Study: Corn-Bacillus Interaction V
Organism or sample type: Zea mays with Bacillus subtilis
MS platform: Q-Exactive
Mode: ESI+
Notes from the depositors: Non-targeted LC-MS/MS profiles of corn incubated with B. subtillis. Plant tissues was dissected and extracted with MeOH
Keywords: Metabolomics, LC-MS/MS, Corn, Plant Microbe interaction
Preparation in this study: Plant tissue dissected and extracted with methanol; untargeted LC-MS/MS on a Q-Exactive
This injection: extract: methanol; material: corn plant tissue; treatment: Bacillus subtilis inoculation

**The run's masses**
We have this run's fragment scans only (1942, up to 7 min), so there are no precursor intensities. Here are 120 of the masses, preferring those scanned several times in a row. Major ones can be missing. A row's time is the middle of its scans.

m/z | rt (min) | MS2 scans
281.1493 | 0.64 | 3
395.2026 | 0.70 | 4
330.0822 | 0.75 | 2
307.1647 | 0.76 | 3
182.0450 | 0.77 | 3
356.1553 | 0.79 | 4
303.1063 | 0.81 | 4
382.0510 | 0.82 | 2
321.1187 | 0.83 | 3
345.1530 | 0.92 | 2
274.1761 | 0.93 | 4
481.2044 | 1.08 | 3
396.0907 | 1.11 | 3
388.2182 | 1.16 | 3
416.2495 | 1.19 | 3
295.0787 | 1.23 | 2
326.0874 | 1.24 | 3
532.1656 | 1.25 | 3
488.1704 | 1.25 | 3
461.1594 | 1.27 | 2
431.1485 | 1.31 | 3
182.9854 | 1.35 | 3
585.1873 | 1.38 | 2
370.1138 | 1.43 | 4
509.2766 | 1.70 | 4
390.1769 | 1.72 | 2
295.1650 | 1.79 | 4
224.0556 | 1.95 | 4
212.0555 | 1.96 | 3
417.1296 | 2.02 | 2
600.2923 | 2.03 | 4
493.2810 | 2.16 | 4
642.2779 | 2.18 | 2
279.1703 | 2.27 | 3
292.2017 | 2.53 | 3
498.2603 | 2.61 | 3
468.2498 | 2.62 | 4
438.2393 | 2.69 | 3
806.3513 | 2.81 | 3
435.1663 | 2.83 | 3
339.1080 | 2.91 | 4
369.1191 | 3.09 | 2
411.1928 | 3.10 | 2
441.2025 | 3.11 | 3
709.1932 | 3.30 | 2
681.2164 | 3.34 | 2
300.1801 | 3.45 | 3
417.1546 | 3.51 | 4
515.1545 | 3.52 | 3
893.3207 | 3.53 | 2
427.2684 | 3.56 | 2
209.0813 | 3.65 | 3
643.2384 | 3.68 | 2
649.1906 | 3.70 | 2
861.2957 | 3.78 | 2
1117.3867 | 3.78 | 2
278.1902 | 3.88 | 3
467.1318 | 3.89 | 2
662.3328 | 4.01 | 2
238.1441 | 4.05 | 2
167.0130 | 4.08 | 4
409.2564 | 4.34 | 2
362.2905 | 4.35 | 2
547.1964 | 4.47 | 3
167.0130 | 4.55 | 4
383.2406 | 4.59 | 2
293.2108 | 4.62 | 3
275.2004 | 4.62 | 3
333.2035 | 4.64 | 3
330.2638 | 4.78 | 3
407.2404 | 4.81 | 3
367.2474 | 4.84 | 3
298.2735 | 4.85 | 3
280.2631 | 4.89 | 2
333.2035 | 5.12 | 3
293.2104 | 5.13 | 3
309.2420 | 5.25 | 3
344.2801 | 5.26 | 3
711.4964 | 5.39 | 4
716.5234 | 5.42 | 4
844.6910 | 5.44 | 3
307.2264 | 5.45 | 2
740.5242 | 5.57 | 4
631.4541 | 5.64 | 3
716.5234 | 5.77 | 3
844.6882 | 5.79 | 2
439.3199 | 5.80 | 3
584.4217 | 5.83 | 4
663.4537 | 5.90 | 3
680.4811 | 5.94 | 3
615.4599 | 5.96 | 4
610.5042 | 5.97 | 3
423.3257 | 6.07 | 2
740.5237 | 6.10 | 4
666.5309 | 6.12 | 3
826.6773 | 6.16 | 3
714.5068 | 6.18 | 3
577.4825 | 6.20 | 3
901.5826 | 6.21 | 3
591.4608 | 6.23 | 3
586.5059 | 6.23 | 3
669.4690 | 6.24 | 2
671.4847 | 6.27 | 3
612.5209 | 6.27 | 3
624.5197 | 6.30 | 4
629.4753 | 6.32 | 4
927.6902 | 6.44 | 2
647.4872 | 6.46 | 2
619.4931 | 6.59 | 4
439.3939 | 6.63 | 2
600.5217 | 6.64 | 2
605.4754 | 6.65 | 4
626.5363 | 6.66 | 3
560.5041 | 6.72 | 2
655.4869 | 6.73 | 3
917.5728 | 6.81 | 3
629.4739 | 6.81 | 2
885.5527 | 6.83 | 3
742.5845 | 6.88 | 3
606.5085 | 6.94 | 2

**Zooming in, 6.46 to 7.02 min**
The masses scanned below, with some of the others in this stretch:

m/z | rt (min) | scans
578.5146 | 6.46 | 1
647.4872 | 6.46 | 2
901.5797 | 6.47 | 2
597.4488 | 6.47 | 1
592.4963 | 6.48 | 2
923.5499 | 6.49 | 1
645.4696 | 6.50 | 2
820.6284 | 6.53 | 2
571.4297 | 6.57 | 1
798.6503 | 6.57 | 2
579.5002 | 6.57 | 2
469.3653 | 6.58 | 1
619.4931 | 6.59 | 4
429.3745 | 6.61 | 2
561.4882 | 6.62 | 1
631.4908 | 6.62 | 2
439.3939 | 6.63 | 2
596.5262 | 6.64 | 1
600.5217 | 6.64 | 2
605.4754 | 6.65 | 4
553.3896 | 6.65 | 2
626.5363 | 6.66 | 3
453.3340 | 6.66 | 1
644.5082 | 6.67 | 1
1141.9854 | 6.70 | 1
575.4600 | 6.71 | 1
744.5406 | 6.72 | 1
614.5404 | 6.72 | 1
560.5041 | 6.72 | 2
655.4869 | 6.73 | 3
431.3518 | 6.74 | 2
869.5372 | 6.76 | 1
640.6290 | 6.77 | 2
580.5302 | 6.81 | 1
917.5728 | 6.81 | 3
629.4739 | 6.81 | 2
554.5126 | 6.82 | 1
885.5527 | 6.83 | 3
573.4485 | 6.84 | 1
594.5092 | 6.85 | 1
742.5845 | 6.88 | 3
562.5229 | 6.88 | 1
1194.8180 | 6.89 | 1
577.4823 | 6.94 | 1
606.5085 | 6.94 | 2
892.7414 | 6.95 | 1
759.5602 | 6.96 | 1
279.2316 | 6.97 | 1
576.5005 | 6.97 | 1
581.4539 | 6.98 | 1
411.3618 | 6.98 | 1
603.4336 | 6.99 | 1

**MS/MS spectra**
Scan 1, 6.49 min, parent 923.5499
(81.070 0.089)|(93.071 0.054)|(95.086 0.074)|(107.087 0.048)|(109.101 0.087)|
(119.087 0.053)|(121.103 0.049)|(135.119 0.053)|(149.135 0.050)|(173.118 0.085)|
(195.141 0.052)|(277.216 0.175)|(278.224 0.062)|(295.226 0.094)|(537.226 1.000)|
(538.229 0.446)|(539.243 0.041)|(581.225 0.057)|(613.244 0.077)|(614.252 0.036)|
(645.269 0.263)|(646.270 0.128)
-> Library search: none. No formula scored well. By mass alone: 173.118 C9H17O3+, 109.101 C8H13+, 95.086 C7H11+, 81.070 C6H9+.

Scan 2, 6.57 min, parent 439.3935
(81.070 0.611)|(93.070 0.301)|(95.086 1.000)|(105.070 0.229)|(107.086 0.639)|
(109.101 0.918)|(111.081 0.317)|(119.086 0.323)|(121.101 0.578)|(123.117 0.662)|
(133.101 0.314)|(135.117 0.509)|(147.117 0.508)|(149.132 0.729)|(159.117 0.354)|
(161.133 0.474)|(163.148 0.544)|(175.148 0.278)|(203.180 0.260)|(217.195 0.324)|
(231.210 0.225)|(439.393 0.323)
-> Level 3: related to the [M+H-H2O]+ ion of 24(S)-hydroxycholesterol, CC(C)C(O)CCC(C)C1CCC2C3CC=C4CC(O)CCC4(C)C3CCC12C, with +C4H6 (+54.0470 Da). Ion formula C31H51O+. The scaffold is a hypothesis.
Assigned peaks:
  439.393 precursor
  231.210 C17H27+
  217.195 C16H25+
  203.180 C15H23+
  175.148 C13H19+
  163.148 C12H19+
  161.133 C12H17+
  159.117 C12H15+
  149.132 C11H17+
  147.117 C11H15+
  135.117 C10H15+
  133.101 C10H13+
  123.117 C9H15+
  121.101 C9H13+
  119.086 C9H11+
  109.101 C8H13+
  107.086 C8H11+
  105.070 C8H9+
  95.086 C7H11+
  93.070 C7H9+
  81.070 C6H9+

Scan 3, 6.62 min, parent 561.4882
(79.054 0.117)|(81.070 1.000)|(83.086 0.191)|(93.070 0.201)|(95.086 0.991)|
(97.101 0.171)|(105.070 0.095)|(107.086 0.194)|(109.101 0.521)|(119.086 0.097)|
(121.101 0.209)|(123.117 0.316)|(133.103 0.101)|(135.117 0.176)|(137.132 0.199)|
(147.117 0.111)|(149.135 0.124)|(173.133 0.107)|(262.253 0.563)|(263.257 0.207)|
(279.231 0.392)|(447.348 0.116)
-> The ion is C36H65O4+. Estimated probability 0.99. Class: Fatty Acyls.
Assigned peaks:
  447.348 C28H47O4+
  279.231 C18H31O2+
  173.133 C13H17+
  147.117 C11H15+
  137.132 C10H17+
  135.117 C10H15+
  123.117 C9H15+
  121.101 C9H13+
  119.086 C9H11+
  109.101 C8H13+
  107.086 C8H11+
  105.070 C8H9+
  97.101 C7H13+
  95.086 C7H11+
  93.070 C7H9+
  83.086 C6H11+
  81.070 C6H9+
  79.054 C6H7+

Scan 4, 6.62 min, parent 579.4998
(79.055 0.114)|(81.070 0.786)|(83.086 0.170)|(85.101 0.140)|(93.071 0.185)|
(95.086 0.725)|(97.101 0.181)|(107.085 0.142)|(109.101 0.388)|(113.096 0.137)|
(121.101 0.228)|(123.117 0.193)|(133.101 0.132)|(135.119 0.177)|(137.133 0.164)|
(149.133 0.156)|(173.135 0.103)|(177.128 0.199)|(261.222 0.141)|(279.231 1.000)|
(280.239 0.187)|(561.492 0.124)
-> C36H67O5+; most likely C36H66O5 as [M+H]+. No structure assigned. Estimated probability 0.91. Class: Fatty Acyls.
Structure candidates for C36H66O5 [M+H]+, most likely first:
  CCCCCCC(O)CC=CCCCCCCCC(=O)OC(CC=CCCCCCCCC(=O)O)CCCCCC, p=0.14
  CCCCCCC(CCCCCCCCCCC(=O)O)OC(=O)CCCCCCCC=CCC1OC1CCCCC (in silico), p=0.07
  CCCCCC=CCC(CCCCCCCCC(=O)O)OC(CC=CCCCCC)CCCCCCCCC(=O)O, p=0.05
  CCCCCC=CCCC(CCCCCCCC(=O)O)OC(CCC=CCCCCC)CCCCCCCC(=O)O, p=0.03
  not listed, p=0.71
Assigned peaks:
  279.231 C18H31O2+
  261.222 C18H29O+
  177.128 C12H17O+
  149.133 C11H17+
  137.133 C10H17+
  133.101 C10H13+
  123.117 C9H15+
  121.101 C9H13+
  113.096 C7H13O+
  109.101 C8H13+
  107.085 C8H11+
  97.101 C7H13+
  95.086 C7H11+
  85.101 C6H13+
  83.086 C6H11+
  81.070 C6H9+
  79.055 C6H7+

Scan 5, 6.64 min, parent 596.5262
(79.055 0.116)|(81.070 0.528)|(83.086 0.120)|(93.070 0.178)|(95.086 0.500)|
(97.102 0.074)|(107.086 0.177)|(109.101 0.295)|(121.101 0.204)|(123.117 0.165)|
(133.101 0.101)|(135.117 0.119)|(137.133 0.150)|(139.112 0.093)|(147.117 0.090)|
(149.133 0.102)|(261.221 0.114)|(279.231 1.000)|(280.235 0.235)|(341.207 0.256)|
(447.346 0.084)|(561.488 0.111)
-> Comes out with scan 4, and together they fit one molecule, C36H66O5, as [M+H]+ there and [M+NH4]+ here. So this ion is probably C36H70NO5+.
Assigned peaks:
  561.488 C36H65O4+ (loss of H2O + NH3)
  279.231 C18H31O2+
  261.221 C18H29O+
  149.133 C11H17+
  147.117 C11H15+
  139.112 C9H15O+
  137.133 C10H17+
  135.117 C10H15+
  133.101 C10H13+
  123.117 C9H15+
  121.101 C9H13+
  109.101 C8H13+
  107.086 C8H11+
  95.086 C7H11+
  93.070 C7H9+
  83.086 C6H11+
  81.070 C6H9+
  79.055 C6H7+

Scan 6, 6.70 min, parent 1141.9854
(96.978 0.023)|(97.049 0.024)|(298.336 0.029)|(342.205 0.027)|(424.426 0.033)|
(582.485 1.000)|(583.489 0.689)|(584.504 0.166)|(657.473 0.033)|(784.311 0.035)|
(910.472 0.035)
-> The ion is C72H130N2NaO6+. Another ion of the same compound would help confirm this. Much of the strong signal is not assigned to this ion.

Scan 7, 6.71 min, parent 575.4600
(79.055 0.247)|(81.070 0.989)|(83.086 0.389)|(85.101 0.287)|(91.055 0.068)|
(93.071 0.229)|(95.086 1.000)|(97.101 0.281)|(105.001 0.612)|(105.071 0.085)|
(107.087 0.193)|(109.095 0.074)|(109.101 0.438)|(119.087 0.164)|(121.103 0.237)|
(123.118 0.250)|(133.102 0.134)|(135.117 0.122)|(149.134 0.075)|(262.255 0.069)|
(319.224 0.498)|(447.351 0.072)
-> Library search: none. No formula scored well. By mass alone: 135.117 C10H15+, 133.102 C10H13+, 109.101 C8H13+, 105.071 C8H9+, 97.101 C7H13+, 95.086 C7H11+, 91.055 C7H7+, 85.101 C6H13+, 83.086 C6H11+, 81.070 C6H9+, 79.055 C6H7+.

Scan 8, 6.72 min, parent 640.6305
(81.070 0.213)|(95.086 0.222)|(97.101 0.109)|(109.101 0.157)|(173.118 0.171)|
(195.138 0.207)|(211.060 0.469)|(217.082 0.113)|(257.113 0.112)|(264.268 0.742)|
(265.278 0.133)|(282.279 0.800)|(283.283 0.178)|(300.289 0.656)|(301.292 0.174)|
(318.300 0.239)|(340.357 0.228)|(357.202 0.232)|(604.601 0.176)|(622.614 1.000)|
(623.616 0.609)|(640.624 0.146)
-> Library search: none. No formula scored well. By mass alone: 173.118 C9H17O3+, 109.101 C8H13+, 97.101 C7H13+, 95.086 C7H11+, 81.070 C6H9+.

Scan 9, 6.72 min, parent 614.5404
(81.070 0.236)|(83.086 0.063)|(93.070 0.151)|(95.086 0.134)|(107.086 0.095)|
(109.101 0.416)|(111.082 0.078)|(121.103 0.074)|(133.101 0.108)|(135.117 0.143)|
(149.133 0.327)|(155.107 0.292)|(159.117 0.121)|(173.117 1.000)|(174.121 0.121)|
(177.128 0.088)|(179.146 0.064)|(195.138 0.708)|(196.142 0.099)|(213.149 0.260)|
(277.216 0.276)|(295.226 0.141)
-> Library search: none. No formula scored well. By mass alone: 159.117 C12H15+, 149.133 C11H17+, 135.117 C10H15+, 133.101 C10H13+, 109.101 C8H13+, 107.086 C8H11+, 95.086 C7H11+, 93.070 C7H9+, 83.086 C6H11+, 81.070 C6H9+.

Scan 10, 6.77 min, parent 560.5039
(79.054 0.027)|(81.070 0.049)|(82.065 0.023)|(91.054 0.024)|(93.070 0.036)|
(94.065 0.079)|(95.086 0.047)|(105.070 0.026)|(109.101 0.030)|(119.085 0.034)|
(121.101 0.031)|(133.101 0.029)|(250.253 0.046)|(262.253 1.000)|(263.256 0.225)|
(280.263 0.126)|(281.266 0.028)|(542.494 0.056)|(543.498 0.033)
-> C36H66NO3+; most likely C36H65NO3 as [M+H]+. No structure assigned. Estimated probability 0.95. Class: Sphingolipids.
Assigned peaks:
  542.494 C36H64NO2+ (loss of H2O)
  280.263 C18H34NO+
  262.253 C18H32N+
  250.253 C17H32N+
  95.086 C7H11+
  94.065 C6H8N+
  81.070 C6H9+

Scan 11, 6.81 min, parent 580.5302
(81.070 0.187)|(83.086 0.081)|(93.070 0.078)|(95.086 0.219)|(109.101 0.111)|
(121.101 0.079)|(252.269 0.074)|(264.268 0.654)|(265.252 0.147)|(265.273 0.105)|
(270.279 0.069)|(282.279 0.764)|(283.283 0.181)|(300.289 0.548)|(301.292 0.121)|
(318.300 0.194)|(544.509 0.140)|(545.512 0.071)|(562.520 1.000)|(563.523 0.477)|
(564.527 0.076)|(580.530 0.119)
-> C36H70NO4+; most likely C36H69NO4 as [M+H]+. No structure assigned. Estimated probability 0.99.
Assigned peaks:
  580.530 precursor
  562.520 C36H68NO3+ (loss of H2O)
  544.509 C36H66NO2+ (loss of 2 H2O)
  318.300 C18H40NO3+
  300.289 C18H38NO2+
  282.279 C18H36NO+
  270.279 C17H36NO+
  265.252 C18H33O+
  264.268 C18H34N+
  252.269 C17H34N+
  121.101 C9H13+
  109.101 C8H13+
  95.086 C7H11+
  93.070 C7H9+
  83.086 C6H11+
  81.070 C6H9+

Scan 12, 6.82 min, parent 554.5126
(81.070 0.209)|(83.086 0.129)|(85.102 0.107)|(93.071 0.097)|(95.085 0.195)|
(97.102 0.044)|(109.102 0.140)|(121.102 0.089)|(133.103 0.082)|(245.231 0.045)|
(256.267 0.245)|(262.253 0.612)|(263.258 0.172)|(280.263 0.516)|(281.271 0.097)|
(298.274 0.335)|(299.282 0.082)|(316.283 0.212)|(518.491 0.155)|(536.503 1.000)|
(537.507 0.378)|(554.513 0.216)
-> The ion is C34H68NO4+. Estimated probability 1.00. Class: Sphingolipids.
Assigned peaks:
  554.513 precursor
  536.503 C34H66NO3+ (loss of H2O)
  518.491 C34H64NO2+ (loss of 2 H2O)
  316.283 C18H38NO3+
  298.274 C18H36NO2+
  280.263 C18H34NO+
  262.253 C18H32N+
  97.102 C7H13+
  95.085 C7H11+
  93.071 C7H9+
  85.102 C6H13+
  83.086 C6H11+
  81.070 C6H9+

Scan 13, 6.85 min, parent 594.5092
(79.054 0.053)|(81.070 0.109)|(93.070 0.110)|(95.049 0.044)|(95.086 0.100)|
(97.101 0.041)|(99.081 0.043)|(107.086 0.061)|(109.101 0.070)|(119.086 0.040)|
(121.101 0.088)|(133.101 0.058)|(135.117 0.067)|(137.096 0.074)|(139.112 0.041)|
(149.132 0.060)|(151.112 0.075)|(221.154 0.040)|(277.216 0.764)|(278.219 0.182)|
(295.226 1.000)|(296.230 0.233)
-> C36H68NO5+; most likely C36H64O5 as [M+NH4]+. No structure assigned. Estimated probability 0.90.
Assigned peaks:
  295.226 C18H31O3+
  277.216 C18H29O2+
  151.112 C10H15O+
  149.132 C11H17+
  139.112 C9H15O+
  137.096 C9H13O+
  135.117 C10H15+
  133.101 C10H13+
  121.101 C9H13+
  109.101 C8H13+
  107.086 C8H11+
  99.081 C6H11O+
  97.101 C7H13+
  95.086 C7H11+
  95.049 C6H7O+
  93.070 C7H9+
  81.070 C6H9+
  79.054 C6H7+

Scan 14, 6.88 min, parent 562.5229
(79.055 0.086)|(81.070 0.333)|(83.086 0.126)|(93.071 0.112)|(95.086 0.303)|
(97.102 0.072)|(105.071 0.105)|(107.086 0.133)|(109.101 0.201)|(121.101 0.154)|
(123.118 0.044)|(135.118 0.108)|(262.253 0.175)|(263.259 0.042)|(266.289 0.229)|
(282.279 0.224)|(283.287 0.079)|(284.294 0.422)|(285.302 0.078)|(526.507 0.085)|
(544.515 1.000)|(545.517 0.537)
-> The ion is C36H68NO3+. Estimated probability 0.97. Class: Sphingolipids.
Assigned peaks:
  545.517 C36H67NO2+•
  284.294 C18H38NO+
  282.279 C18H36NO+
  262.253 C18H32N+
  123.118 C9H15+
  121.101 C9H13+
  109.101 C8H13+
  107.086 C8H11+
  97.102 C7H13+
  95.086 C7H11+
  93.071 C7H9+
  83.086 C6H11+
  81.070 C6H9+
  79.055 C6H7+

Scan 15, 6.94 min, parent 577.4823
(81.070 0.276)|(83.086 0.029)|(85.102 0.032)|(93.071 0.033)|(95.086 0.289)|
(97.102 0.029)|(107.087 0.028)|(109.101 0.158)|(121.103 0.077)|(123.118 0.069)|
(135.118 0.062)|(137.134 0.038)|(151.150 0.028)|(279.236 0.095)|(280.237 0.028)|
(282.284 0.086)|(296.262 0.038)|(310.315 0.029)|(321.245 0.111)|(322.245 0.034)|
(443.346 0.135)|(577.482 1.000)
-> Tentative composition C36H65O5+. Another ion of the same compound would help confirm this. Estimated probability 0.54.
Assigned peaks:
  577.482 precursor
  123.118 C9H15+
  109.101 C8H13+
  97.102 C7H13+
  95.086 C7H11+
  93.071 C7H9+
  85.102 C6H13+
  83.086 C6H11+
  81.070 C6H9+

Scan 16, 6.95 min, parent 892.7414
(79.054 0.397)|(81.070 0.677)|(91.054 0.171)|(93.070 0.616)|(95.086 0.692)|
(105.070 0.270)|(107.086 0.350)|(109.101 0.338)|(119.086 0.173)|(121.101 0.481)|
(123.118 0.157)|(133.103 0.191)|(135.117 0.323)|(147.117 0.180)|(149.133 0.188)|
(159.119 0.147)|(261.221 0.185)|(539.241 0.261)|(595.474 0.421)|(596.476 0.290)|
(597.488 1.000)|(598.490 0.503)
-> [M+NH4]+ of TG 54:8, C57H94O6 (rule-based lipid annotation). Sum composition; the individual chains are not resolved.
Assigned peaks:
  597.488 C39H65O4+
  595.474 C39H63O4+
  261.221 C18H29O+
  149.133 C11H17+
  147.117 C11H15+
  135.117 C10H15+
  121.101 C9H13+
  119.086 C9H11+
  109.101 C8H13+
  107.086 C8H11+
  105.070 C8H9+
  95.086 C7H11+
  93.070 C7H9+
  91.054 C7H7+
  81.070 C6H9+
  79.054 C6H7+

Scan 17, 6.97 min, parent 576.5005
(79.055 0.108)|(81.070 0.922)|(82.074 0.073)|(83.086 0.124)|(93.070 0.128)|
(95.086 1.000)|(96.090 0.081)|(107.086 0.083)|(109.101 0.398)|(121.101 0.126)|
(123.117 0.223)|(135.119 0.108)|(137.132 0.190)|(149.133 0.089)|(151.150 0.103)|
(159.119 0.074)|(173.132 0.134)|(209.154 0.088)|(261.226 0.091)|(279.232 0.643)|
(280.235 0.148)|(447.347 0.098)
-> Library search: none. Tentative formulas, best first: C36H66NO4+, score 0.29. By mass alone: 173.132 C13H17+, 149.133 C11H17+, 137.132 C10H17+, 123.117 C9H15+, 121.101 C9H13+, 109.101 C8H13+, 107.086 C8H11+, 95.086 C7H11+, 93.070 C7H9+, 83.086 C6H11+, 81.070 C6H9+, 79.055 C6H7+.

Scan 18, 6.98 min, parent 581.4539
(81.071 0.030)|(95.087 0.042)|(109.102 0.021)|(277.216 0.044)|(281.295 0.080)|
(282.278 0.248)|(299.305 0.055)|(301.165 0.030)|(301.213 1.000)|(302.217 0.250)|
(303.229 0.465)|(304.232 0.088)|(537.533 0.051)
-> Tentatively FAHFA 18:2/18:2, CCCCCC=CCC=CCCCCCCCC(=O)OC(C=CCC=CCCCCC)CCCCCCC(=O)O or a related isomer (C36H62O4, [M+Na]+). Estimated probability 0.54.
Structure candidates for C36H62O4 [M+Na]+, most likely first:
  FAHFA 18:2/18:2, CCCCCC=CCC=CCCCCCCCC(=O)OC(C=CCC=CCCCCC)CCCCCCC(=O)O, p=0.25
  CCCCCC=CCC=CCCCCCCCC(=O)OC(C=CC=CCCCCCCCC(=O)O)CCCCC, p=0.10
  CCC=CCC=CCC=CCCCCCCCC(=O)OC(CC=CCCCCCCCC(=O)O)CCCCCC (in silico), p=0.04
  not listed, p=0.61
Assigned peaks:
  303.229 C18H32NaO2+
  301.213 C18H30NaO2+
  277.216 C18H29O2+
  95.087 C7H11+

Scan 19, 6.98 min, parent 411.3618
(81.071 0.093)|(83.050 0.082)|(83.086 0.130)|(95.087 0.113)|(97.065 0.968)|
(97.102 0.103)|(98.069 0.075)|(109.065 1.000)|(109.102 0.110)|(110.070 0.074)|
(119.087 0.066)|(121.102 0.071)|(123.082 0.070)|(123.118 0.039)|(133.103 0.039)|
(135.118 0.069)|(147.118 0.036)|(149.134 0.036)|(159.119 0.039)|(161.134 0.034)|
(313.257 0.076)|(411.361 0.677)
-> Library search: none. Tentative formulas, best first: C29H47O+, score 0.86. Assuming C29H47O+: assigned ions: 109.065 C7H9O+, 97.102 C7H13+, 97.065 C6H9O+, 95.087 C7H11+, 83.086 C6H11+, 83.050 C5H7O+, 81.071 C6H9+.

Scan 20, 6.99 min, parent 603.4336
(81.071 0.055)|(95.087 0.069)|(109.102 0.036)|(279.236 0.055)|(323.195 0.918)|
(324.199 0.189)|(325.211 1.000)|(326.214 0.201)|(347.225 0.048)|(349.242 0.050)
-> Elutes with scan 18, and the two masses fit one molecule, C36H62O4, as [M+Na]+ there and [M+2Na-H]+ here. Without that clue: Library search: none. No formula scored well. By mass alone: 95.087 C7H11+, 81.071 C6H9+.

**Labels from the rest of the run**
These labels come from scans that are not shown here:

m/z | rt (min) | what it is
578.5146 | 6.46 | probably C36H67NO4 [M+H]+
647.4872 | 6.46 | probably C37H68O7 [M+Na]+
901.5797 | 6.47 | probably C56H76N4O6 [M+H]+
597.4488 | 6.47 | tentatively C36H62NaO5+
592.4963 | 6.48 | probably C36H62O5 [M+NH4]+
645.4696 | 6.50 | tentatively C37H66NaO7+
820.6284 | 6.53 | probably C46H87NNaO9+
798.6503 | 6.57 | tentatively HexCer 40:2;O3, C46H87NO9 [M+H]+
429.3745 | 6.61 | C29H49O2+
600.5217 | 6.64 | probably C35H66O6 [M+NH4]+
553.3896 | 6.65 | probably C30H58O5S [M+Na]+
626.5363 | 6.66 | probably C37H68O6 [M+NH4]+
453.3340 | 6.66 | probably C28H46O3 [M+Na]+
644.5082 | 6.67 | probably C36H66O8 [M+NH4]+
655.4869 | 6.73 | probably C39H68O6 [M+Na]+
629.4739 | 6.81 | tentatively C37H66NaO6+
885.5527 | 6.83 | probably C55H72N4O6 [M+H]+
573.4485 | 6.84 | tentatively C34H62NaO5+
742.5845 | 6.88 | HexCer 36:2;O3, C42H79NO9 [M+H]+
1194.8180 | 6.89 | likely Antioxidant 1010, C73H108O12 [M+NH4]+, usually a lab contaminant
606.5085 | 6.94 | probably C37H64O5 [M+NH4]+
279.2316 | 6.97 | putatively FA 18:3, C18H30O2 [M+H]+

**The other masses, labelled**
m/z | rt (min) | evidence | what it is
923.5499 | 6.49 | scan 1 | not assigned
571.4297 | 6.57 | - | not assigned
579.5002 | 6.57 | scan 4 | probably C36H66O5 [M+H]+
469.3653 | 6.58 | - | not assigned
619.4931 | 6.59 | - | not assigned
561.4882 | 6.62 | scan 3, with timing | probably [M+H-H2O]+ of the molecule that gives 579.5002 (C36H66O5)
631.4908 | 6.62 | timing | probably [M+Na]+ of the molecule that gives 626.5363 (C37H68O6)
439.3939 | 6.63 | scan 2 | C31H51O+
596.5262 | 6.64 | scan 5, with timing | probably [M+NH4]+ of the molecule that gives 579.5002 (C36H66O5)
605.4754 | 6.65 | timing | probably [M+Na]+ of the molecule that gives 600.5217 (C35H66O6)
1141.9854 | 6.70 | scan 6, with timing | probably [2M+Na]+ of the molecule that gives 560.5041 (C36H65NO3)
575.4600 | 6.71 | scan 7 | not assigned
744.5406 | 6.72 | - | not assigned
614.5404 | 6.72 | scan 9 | not assigned
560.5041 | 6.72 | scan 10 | probably C36H65NO3 [M+H]+
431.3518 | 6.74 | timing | probably [M+H]+ of the molecule that gives 453.3340 (C28H46O3)
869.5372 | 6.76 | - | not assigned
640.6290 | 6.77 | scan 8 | not assigned
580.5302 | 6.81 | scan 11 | probably C36H69NO4 [M+H]+
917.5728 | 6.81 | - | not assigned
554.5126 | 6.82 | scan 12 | C34H68NO4+
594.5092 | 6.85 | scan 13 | probably C36H64O5 [M+NH4]+
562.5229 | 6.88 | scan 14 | C36H68NO3+
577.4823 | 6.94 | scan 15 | tentatively C36H65O5+
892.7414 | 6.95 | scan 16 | TG 54:8, C57H94O6 [M+NH4]+
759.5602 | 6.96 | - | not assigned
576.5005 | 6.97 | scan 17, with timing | probably [M+NH4]+ of the molecule that gives 581.4539 (tentatively FAHFA 18:2/18:2 or an isomer)
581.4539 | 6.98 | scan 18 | tentatively FAHFA 18:2/18:2 or an isomer, C36H62O4 [M+Na]+
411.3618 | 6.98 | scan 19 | not assigned
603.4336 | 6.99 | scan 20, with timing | probably [M+2Na-H]+ of the molecule that gives 581.4539 (tentatively FAHFA 18:2/18:2 or an isomer)

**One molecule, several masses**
- At 6.57 min, 3 masses probably come from one molecule, C36H66O5: 579.5002 [M+H]+, 596.5262 [M+NH4]+ and 561.4882 [M+H-H2O]+.
- At 6.64 min, 2 masses probably come from one molecule, C35H66O6: 600.5217 [M+NH4]+ and 605.4754 [M+Na]+.
- At 6.66 min, 2 masses probably come from one molecule, C37H68O6: 626.5363 [M+NH4]+ and 631.4908 [M+Na]+.
- At 6.66 min, 2 masses probably come from one molecule, C28H46O3: 453.3340 [M+Na]+ and 431.3518 [M+H]+.
- At 6.72 min, 2 masses probably come from one molecule, C36H65NO3: 560.5041 [M+H]+ and 1141.9854 [2M+Na]+.
- At 6.98 min, 3 masses probably come from one molecule, tentatively FAHFA 18:2/18:2 or an isomer (C36H62O4): 581.4539 [M+Na]+, 576.5005 [M+NH4]+ and 603.4336 [M+2Na-H]+.